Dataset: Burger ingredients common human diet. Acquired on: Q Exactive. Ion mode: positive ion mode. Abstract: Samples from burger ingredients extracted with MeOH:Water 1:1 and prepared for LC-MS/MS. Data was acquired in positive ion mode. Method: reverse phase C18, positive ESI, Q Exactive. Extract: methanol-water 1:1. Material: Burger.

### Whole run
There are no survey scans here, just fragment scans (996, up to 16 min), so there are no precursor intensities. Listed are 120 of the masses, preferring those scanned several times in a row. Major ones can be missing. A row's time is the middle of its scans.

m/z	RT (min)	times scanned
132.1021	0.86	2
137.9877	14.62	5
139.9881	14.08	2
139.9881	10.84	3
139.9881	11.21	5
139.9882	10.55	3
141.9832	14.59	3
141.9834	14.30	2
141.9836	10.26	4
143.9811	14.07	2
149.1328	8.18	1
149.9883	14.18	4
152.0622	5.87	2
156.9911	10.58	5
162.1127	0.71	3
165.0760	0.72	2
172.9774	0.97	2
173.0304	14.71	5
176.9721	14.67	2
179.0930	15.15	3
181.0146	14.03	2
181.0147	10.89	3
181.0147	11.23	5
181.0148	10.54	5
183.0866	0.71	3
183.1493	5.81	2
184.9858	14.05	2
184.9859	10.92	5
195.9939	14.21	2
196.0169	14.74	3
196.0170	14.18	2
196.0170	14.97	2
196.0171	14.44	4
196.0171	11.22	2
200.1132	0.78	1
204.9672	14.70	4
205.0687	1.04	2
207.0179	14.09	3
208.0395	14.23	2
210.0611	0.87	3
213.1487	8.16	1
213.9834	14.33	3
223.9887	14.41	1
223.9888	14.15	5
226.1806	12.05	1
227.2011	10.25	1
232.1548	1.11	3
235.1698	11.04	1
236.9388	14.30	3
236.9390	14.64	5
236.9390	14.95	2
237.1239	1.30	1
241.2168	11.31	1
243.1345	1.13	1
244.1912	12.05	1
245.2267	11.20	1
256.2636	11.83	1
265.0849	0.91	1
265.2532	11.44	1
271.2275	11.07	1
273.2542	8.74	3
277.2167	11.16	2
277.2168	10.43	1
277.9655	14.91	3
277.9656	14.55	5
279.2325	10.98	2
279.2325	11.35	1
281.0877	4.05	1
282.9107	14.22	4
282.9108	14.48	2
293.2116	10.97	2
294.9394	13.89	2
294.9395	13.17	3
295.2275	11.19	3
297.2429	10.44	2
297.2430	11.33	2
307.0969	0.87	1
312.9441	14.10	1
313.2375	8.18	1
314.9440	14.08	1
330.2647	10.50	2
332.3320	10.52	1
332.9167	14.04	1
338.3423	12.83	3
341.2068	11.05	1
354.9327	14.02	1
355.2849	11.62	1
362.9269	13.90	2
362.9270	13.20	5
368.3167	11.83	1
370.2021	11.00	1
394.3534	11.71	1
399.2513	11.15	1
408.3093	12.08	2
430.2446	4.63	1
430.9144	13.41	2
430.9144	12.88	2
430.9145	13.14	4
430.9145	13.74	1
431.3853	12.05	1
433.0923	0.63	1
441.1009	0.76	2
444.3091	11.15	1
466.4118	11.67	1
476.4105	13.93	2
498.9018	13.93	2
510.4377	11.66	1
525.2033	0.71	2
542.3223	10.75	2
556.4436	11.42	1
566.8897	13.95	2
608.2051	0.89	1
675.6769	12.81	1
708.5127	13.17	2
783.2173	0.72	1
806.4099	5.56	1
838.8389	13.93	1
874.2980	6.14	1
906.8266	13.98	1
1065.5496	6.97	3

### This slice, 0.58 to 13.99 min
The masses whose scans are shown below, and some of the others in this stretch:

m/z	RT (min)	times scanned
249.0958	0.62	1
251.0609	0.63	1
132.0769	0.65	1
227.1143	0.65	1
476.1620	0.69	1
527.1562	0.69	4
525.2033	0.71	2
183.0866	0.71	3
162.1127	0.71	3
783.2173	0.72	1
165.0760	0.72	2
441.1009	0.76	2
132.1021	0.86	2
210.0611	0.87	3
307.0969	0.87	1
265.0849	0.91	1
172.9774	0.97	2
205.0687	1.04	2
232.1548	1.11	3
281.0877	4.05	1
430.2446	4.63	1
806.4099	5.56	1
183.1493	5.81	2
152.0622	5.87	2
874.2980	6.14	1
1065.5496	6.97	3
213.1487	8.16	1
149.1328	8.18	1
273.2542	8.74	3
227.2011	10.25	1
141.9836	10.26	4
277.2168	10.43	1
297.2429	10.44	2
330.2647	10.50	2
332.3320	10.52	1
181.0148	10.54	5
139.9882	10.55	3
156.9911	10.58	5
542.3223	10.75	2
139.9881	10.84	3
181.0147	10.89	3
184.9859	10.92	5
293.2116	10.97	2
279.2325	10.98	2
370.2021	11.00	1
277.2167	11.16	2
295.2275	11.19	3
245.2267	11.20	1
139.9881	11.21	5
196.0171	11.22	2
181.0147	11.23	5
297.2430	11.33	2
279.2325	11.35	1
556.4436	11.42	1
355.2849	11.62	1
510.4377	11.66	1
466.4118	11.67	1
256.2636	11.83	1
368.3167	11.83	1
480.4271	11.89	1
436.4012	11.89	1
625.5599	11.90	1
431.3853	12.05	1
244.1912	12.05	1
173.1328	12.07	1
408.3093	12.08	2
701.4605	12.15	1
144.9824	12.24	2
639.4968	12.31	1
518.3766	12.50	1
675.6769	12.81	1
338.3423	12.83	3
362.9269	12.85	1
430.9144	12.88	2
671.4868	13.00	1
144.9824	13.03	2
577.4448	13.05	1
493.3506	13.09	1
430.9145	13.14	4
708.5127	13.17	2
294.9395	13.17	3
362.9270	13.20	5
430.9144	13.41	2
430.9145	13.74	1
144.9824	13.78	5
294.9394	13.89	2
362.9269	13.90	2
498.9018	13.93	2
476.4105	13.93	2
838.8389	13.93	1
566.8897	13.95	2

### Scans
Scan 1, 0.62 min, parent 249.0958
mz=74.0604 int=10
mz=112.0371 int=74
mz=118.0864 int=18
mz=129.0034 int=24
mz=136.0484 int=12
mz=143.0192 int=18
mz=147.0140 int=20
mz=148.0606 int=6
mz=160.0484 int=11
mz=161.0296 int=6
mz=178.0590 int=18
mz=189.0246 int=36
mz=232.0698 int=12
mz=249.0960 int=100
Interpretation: [M+Na]+ of C9H14N4O3; best candidate, uncertain: Carnosine, NCCC(=O)NC(Cc1cnc[nH]1)C(=O)O. A better scan would help confirm this.
Ranked candidates for C9H14N4O3 [M+Na]+: Carnosine, NCCC(=O)NC(Cc1cnc[nH]1)C(=O)O: 0.67; something else: 0.33
Assigned peaks: 249.0960 = precursor; 232.0698 = C9H11N3NaO3+; 178.0590 = C6H9N3NaO2+; 160.0484 = C6H7N3NaO+; 136.0484 = C4H7N3NaO+; 118.0864 = C5H12NO2+; 112.0371 = C3H7NNaO2+; 74.0604 = C3H8NO+

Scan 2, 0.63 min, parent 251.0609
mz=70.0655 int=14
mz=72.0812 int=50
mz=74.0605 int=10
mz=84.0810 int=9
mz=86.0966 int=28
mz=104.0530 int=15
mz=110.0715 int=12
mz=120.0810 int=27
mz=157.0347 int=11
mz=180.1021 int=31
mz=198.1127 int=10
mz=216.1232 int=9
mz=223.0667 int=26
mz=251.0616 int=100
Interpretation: Precursor loses CO to 223.0667. Formula: undetermined. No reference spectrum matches.

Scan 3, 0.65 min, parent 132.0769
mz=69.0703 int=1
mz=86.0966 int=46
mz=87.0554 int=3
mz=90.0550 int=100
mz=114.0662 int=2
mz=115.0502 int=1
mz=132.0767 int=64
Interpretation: [M+H]+ of C4H9N3O2, probably Creatine, CN(CC(=O)O)C(=N)N. Class: Carboxylic acids and derivatives.
Ranked candidates for C4H9N3O2 [M+H]+: Creatine, CN(CC(=O)O)C(=N)N: 0.88; something else: 0.12
Assigned peaks: 132.0767 = precursor; 90.0550 = C3H8NO2+

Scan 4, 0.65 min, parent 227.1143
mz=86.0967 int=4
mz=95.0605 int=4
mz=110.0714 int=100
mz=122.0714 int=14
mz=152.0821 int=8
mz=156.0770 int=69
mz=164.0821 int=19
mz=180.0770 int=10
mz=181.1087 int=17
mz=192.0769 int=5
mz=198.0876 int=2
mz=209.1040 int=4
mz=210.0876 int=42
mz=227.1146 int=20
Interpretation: Comes out with scan 1, and the two masses fit one molecule, C9H14N4O3, as [M+Na]+ there and [M+H]+ here. [M+H]+, C9H14N4O3, C(Cc1c[nH]cn1)(NC(=O)CCN)C(=O)O, Carnosine [level 2]. (Peptidomimetics).
Assigned peaks: 227.1146 = precursor; 210.0876 = C9H12N3O3+; 209.1040 = C9H13N4O2+; 198.0876 = C8H12N3O3+; 192.0769 = C9H10N3O2+; 181.1087 = C8H13N4O+; 180.0770 = C8H10N3O2+; 164.0821 = C8H10N3O+; 156.0770 = C6H10N3O2+ from *NC(Cc1c[nH]cn1)C(=O)O; 152.0821 = C7H10N3O+; 122.0714 = C6H8N3+; 110.0714 = C5H8N3+ histidine immonium; 95.0605 = C5H7N2+

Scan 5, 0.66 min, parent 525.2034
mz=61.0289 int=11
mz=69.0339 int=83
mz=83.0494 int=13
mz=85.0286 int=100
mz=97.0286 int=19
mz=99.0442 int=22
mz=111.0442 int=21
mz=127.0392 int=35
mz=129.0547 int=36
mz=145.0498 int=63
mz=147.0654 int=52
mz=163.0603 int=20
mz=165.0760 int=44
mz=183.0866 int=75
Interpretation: C18H37O17+; most likely C18H36O17 as [M+H]+. No structure assigned. Class: Fatty Acyls.
Assigned peaks: 183.0866 = C6H15O6+; 165.0760 = C6H13O5+; 163.0603 = C6H11O5+; 147.0654 = C6H11O4+; 145.0498 = C6H9O4+; 129.0547 = C6H9O3+; 127.0392 = C6H7O3+; 111.0442 = C6H7O2+; 99.0442 = C5H7O2+; 97.0286 = C5H5O2+; 85.0286 = C4H5O2+; 83.0494 = C5H7O+; 69.0339 = C4H5O+; 61.0289 = C2H5O2+

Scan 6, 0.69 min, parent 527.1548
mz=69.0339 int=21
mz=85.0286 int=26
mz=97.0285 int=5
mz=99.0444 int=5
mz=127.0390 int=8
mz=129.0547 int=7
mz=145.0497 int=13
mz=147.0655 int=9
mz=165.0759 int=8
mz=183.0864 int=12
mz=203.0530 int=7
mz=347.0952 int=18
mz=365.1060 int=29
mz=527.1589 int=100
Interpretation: Formula: undetermined. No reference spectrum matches.

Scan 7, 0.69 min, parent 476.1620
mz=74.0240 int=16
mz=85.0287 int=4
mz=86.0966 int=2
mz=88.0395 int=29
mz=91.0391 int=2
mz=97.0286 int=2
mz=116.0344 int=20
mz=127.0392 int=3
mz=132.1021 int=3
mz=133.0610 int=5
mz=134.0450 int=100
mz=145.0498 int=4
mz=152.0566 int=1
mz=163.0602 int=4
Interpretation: Formula: undetermined. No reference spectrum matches.

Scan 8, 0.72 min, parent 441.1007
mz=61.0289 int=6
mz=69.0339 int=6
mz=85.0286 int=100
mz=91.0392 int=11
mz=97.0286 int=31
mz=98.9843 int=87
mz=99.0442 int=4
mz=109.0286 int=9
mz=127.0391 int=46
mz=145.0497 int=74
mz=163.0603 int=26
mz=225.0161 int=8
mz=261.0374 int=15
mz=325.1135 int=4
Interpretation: C12H26O15P+; most likely C12H25O15P as [M+H]+. No structure assigned.
Assigned peaks: 261.0374 = C6H14O9P+; 225.0161 = C6H10O7P+; 163.0603 = C6H11O5+; 145.0497 = C6H9O4+; 127.0391 = C6H7O3+; 109.0286 = C6H5O2+; 98.9843 = H4O4P+; 97.0286 = C5H5O2+; 91.0392 = C3H7O3+; 85.0286 = C4H5O2+; 69.0339 = C4H5O+; 61.0289 = C2H5O2+

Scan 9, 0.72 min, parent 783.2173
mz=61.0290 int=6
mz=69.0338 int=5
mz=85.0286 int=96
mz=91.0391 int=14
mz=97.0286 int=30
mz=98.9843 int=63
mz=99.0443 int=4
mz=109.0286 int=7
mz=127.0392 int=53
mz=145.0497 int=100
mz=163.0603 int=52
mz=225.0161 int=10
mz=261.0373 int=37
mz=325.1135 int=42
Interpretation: Formula: undetermined. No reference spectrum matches.

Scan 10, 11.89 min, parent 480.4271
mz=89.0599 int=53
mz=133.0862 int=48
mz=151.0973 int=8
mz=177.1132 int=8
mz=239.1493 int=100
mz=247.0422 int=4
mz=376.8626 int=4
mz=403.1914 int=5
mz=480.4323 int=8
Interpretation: Tentatively 2-[2-[2-[2-(2-hexadecoxyethoxy)ethoxy]ethoxy]ethoxy]ethanol, CCCCCCCCCCCCCCCCOCCOCCOCCOCCOCCO or a related isomer (C26H54O6, [M+NH4]+). Class: Organooxygen compounds.
Assigned peaks: 480.4323 = precursor; 239.1493 = C10H23O6+; 151.0973 = C6H15O4+

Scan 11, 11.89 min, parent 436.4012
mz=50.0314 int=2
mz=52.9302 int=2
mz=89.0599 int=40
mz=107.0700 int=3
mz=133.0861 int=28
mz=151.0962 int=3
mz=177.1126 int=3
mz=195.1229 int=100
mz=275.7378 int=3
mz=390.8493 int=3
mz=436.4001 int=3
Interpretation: Tentatively 2-[2-[2-(2-hexadecoxyethoxy)ethoxy]ethoxy]ethanol, CCCCCCCCCCCCCCCCOCCOCCOCCOCCO or a related isomer (C24H50O5, [M+NH4]+). Class: Organooxygen compounds.
Assigned peaks: 436.4001 = precursor; 195.1229 = C8H19O5+

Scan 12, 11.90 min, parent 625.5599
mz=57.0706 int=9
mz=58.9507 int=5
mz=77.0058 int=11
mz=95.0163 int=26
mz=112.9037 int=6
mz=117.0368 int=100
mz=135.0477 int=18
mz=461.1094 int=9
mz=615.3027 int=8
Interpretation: Candidate ion formulas, none certain: C39H77O3S+, score 0.29. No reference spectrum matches.

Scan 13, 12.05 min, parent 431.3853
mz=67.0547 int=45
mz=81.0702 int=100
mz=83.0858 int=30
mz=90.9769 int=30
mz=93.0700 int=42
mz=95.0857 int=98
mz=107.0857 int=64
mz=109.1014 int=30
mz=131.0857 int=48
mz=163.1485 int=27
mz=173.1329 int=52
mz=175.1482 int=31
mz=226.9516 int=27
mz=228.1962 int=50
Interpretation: Candidate ion formulas, none certain: C24H51N2O4+, score 0.56. Under C24H51N2O4+: peaks explained: 228.1962 C13H26NO2+, 175.1482 C13H19+, 173.1329 C13H17+, 163.1485 C12H19+, 131.0857 C10H11+, 109.1014 C8H13+, 107.0857 C8H11+, 95.0857 C7H11+, 93.0700 C7H9+, 83.0858 C6H11+, 81.0702 C6H9+, 67.0547 C5H7+. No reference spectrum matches.

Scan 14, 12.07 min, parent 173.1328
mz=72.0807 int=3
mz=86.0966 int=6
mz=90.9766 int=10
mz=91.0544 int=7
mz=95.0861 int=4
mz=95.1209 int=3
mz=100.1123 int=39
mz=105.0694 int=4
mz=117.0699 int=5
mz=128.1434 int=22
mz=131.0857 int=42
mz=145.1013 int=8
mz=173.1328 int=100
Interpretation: Precursor loses C2H4 to 145.1013, C3H6 to 131.0857, C4H8 to 117.0699. Formula: undetermined. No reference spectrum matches.

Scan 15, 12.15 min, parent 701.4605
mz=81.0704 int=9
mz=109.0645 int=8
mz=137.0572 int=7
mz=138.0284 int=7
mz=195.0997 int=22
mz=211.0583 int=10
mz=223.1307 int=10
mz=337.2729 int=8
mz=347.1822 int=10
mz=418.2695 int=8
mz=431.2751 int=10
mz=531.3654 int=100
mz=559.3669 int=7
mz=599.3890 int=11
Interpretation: Formula: undetermined. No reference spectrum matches.

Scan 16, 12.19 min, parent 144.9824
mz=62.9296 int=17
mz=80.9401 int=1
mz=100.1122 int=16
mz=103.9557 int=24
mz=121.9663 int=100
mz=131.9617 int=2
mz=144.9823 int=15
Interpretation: Likely inorganic or metal-containing ion.

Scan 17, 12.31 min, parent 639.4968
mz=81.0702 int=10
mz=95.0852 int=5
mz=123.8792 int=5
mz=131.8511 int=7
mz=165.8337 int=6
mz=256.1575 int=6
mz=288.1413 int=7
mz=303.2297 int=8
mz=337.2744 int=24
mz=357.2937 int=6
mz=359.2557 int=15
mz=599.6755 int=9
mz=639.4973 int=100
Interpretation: C39H68NaO5+; most likely C39H68O5 as [M+Na]+. No structure assigned.
Assigned peaks: 639.4973 = precursor; 359.2557 = C21H36NaO3+; 337.2744 = C21H37O3+; 303.2297 = C18H32NaO2+; 95.0852 = C7H11+; 81.0702 = C6H9+

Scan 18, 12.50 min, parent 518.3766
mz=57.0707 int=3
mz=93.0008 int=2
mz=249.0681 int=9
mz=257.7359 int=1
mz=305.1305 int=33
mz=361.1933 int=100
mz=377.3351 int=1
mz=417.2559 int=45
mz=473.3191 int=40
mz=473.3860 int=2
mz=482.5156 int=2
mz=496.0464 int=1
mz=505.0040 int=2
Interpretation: Precursor loses C2H7N to 473.3191. Candidate ion formulas, none certain: C31H53NO3P+, score 0.24. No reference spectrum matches.

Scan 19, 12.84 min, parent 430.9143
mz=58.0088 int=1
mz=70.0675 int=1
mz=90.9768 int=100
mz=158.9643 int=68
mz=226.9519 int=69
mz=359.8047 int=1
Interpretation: Likely salt cluster ion.

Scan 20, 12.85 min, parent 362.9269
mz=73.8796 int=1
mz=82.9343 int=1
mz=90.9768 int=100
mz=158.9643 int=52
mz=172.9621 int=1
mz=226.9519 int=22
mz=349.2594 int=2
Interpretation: Likely salt cluster ion.

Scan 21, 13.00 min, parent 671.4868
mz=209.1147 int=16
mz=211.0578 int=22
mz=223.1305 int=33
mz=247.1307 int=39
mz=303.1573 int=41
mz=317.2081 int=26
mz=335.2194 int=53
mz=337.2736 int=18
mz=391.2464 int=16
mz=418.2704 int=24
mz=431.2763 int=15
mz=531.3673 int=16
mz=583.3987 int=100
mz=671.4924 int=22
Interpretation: C39H68NaO7+; most likely C39H68O7 as [M+Na]+. No structure assigned.
Assigned peaks: 671.4924 = precursor; 583.3987 = C34H56NaO6+; 431.2763 = C24H40NaO5+; 418.2704 = C23H39NaO5+•; 391.2464 = C21H36NaO5+; 337.2736 = C21H37O3+; 335.2194 = C18H32NaO4+; 303.1573 = C16H24NaO4+; 247.1307 = C13H20NaO3+; 223.1305 = C11H20NaO3+; 211.0578 = C8H12NaO5+; 209.1147 = C10H18NaO3+

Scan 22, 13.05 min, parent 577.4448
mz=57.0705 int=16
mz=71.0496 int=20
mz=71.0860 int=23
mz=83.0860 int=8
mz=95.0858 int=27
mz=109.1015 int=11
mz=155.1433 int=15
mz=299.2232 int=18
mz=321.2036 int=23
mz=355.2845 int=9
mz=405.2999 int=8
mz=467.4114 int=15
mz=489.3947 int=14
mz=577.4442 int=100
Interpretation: Best ion formula, uncertain: C33H62NaO6+.
Assigned peaks: 577.4442 = precursor; 489.3947 = C31H53O4+; 467.4114 = C29H55O4+; 355.2845 = C21H39O4+; 321.2036 = C17H30NaO4+; 155.1433 = C10H19O+; 109.1015 = C8H13+; 95.0858 = C7H11+; 83.0860 = C6H11+; 71.0860 = C5H11+; 71.0496 = C4H7O+; 57.0705 = C4H9+

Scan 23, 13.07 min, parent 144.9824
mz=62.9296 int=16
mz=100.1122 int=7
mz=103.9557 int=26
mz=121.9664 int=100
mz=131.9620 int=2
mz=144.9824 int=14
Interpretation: Likely inorganic or metal-containing ion.

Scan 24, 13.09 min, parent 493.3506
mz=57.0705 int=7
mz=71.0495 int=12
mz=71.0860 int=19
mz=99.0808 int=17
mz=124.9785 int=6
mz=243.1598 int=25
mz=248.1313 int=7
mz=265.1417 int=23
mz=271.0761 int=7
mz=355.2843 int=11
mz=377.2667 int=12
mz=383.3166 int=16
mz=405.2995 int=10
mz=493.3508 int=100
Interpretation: Best ion formula, uncertain: C27H50NaO6+.
Assigned peaks: 493.3508 = precursor; 405.2995 = C25H41O4+; 383.3166 = C23H43O4+; 377.2667 = C21H38NaO4+; 355.2843 = C21H39O4+; 265.1417 = C13H22NaO4+; 243.1598 = C13H23O4+; 99.0808 = C6H11O+; 71.0860 = C5H11+; 71.0495 = C4H7O+; 57.0705 = C4H9+

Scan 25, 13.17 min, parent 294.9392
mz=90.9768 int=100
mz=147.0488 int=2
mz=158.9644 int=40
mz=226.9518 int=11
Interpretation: Likely salt cluster ion.

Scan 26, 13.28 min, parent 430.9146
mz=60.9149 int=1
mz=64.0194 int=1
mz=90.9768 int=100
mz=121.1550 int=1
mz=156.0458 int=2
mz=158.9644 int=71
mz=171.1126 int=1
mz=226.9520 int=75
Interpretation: Likely salt cluster ion.

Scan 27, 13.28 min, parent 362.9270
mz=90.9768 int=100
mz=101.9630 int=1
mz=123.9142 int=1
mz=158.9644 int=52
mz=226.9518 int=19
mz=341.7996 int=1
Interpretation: Likely salt cluster ion.

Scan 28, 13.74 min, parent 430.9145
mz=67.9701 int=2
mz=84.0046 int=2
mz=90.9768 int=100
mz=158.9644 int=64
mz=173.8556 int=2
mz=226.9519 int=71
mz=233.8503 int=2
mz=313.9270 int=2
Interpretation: Likely salt cluster ion.

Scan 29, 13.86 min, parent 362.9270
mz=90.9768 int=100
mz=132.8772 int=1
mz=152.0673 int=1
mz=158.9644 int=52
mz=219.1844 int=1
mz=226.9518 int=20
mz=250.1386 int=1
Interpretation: Likely salt cluster ion.

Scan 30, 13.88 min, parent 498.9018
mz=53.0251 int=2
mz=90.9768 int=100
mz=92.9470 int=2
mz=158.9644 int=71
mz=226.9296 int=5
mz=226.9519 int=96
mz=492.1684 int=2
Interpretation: Likely salt cluster ion.

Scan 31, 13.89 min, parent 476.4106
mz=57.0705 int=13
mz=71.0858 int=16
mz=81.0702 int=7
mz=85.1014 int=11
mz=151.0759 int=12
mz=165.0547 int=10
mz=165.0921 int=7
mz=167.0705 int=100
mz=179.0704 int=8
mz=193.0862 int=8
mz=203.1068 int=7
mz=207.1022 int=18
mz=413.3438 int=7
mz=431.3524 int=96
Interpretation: Best ion formula, uncertain: C30H54NO3+. The call may need more than this one scan.
Assigned peaks: 431.3524 = C28H47O3+; 207.1022 = C12H15O3+; 203.1068 = C13H15O2+; 193.0862 = C11H13O3+; 179.0704 = C10H11O3+; 167.0705 = C9H11O3+; 165.0921 = C10H13O2+; 165.0547 = C9H9O3+; 151.0759 = C9H11O2+; 85.1014 = C6H13+; 81.0702 = C6H9+; 71.0858 = C5H11+; 57.0705 = C4H9+

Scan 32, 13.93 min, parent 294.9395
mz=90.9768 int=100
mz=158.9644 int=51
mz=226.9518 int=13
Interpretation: Likely salt cluster ion.

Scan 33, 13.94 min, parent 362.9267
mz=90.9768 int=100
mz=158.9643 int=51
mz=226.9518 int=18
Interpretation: Likely salt cluster ion.

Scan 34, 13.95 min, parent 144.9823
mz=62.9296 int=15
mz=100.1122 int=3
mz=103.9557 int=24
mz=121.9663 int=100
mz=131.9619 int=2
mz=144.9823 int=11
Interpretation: Likely inorganic or metal-containing ion.

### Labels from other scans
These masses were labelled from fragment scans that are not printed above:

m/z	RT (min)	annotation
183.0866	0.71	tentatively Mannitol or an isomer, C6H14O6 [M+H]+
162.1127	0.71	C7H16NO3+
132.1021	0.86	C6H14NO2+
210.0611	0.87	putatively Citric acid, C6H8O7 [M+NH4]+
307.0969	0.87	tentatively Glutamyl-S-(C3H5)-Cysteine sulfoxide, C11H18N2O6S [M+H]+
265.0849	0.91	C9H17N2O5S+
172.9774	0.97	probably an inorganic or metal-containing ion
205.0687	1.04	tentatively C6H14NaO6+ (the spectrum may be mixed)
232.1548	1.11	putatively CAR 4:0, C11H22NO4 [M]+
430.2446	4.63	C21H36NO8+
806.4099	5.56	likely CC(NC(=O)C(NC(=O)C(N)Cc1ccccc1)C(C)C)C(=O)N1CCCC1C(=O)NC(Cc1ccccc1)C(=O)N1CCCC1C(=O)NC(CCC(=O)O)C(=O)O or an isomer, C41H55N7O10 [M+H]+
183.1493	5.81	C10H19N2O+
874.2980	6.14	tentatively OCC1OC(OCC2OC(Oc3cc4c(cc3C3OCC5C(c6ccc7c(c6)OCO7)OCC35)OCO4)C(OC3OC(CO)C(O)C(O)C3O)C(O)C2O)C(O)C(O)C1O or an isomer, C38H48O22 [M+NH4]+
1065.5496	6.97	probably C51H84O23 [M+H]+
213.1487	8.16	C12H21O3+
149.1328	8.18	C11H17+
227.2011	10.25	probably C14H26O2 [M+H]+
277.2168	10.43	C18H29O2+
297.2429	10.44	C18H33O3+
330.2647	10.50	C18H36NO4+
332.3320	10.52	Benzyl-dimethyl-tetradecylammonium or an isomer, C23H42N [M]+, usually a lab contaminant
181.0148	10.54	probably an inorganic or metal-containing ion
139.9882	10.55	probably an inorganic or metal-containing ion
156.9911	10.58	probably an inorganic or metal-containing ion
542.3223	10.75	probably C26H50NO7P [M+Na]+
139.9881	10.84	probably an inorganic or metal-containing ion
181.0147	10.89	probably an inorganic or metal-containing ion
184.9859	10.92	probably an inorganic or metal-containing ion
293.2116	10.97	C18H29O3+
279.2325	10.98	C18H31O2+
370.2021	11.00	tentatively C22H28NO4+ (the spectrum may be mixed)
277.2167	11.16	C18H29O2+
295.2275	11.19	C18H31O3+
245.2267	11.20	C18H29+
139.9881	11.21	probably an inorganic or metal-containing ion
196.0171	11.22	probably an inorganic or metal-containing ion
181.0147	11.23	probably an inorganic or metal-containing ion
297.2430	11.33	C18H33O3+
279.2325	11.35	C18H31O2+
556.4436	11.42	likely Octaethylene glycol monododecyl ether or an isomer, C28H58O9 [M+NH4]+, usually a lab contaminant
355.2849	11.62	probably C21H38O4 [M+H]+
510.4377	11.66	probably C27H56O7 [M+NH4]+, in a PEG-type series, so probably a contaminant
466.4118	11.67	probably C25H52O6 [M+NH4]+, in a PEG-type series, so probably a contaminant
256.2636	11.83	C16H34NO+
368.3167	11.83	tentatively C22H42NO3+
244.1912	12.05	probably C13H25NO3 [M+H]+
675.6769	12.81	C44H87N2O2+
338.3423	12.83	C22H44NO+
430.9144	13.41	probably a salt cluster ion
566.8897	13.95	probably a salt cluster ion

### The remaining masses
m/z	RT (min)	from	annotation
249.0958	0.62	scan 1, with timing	probably [M+Na]+ of the molecule that gives 227.1143 (putatively Carnosine)
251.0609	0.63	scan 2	unlabelled
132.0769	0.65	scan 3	likely Creatine, C4H9N3O2 [M+H]+
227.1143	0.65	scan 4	putatively Carnosine, C9H14N4O3 [M+H]+
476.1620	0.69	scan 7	unlabelled
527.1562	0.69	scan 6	unlabelled
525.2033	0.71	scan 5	probably C18H36O17 [M+H]+
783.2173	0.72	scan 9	unlabelled
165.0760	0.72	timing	probably [M+H-H2O]+ of the molecule that gives 183.0866 (tentatively Mannitol or an isomer)
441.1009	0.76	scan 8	probably C12H25O15P [M+H]+
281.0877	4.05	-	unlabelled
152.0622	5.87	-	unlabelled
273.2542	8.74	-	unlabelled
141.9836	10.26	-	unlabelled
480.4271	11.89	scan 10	tentatively 2-[2-[2-[2-(2-hexadecoxyethoxy)ethoxy]ethoxy]ethoxy]ethanol or an isomer, C26H54O6 [M+NH4]+, usually a lab contaminant
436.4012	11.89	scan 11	tentatively 2-[2-[2-(2-hexadecoxyethoxy)ethoxy]ethoxy]ethanol or an isomer, C24H50O5 [M+NH4]+, usually a lab contaminant
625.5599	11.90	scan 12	unlabelled
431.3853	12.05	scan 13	unlabelled
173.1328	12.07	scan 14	unlabelled
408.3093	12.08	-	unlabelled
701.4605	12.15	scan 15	unlabelled
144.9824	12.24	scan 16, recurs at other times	probably an inorganic or metal-containing ion (perhaps background, or a peak's tail)
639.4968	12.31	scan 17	probably C39H68O5 [M+Na]+
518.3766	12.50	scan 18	unlabelled
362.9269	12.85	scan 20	probably a salt cluster ion
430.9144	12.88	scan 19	probably a salt cluster ion
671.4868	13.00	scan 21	probably C39H68O7 [M+Na]+
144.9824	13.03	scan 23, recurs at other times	probably an inorganic or metal-containing ion (perhaps background, or a peak's tail)
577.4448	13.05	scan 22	tentatively C33H62NaO6+
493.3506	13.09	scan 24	tentatively C27H50NaO6+
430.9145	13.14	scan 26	probably a salt cluster ion
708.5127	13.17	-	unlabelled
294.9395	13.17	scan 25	probably a salt cluster ion
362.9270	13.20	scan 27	probably a salt cluster ion
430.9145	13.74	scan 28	probably a salt cluster ion
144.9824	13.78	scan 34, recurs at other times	probably an inorganic or metal-containing ion (perhaps background, or a peak's tail)
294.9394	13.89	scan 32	probably a salt cluster ion
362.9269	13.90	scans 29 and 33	probably a salt cluster ion
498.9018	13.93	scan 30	probably a salt cluster ion
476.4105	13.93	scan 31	tentatively C30H54NO3+
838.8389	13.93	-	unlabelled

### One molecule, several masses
- At 0.65 min, 2 masses probably come from one molecule, putatively Carnosine (C9H14N4O3): 227.1143 [M+H]+ and 249.0958 [M+Na]+.
- At 0.71 min, 2 masses probably come from one molecule, tentatively Mannitol or an isomer (C6H14O6): 183.0866 [M+H]+ and 165.0760 [M+H-H2O]+.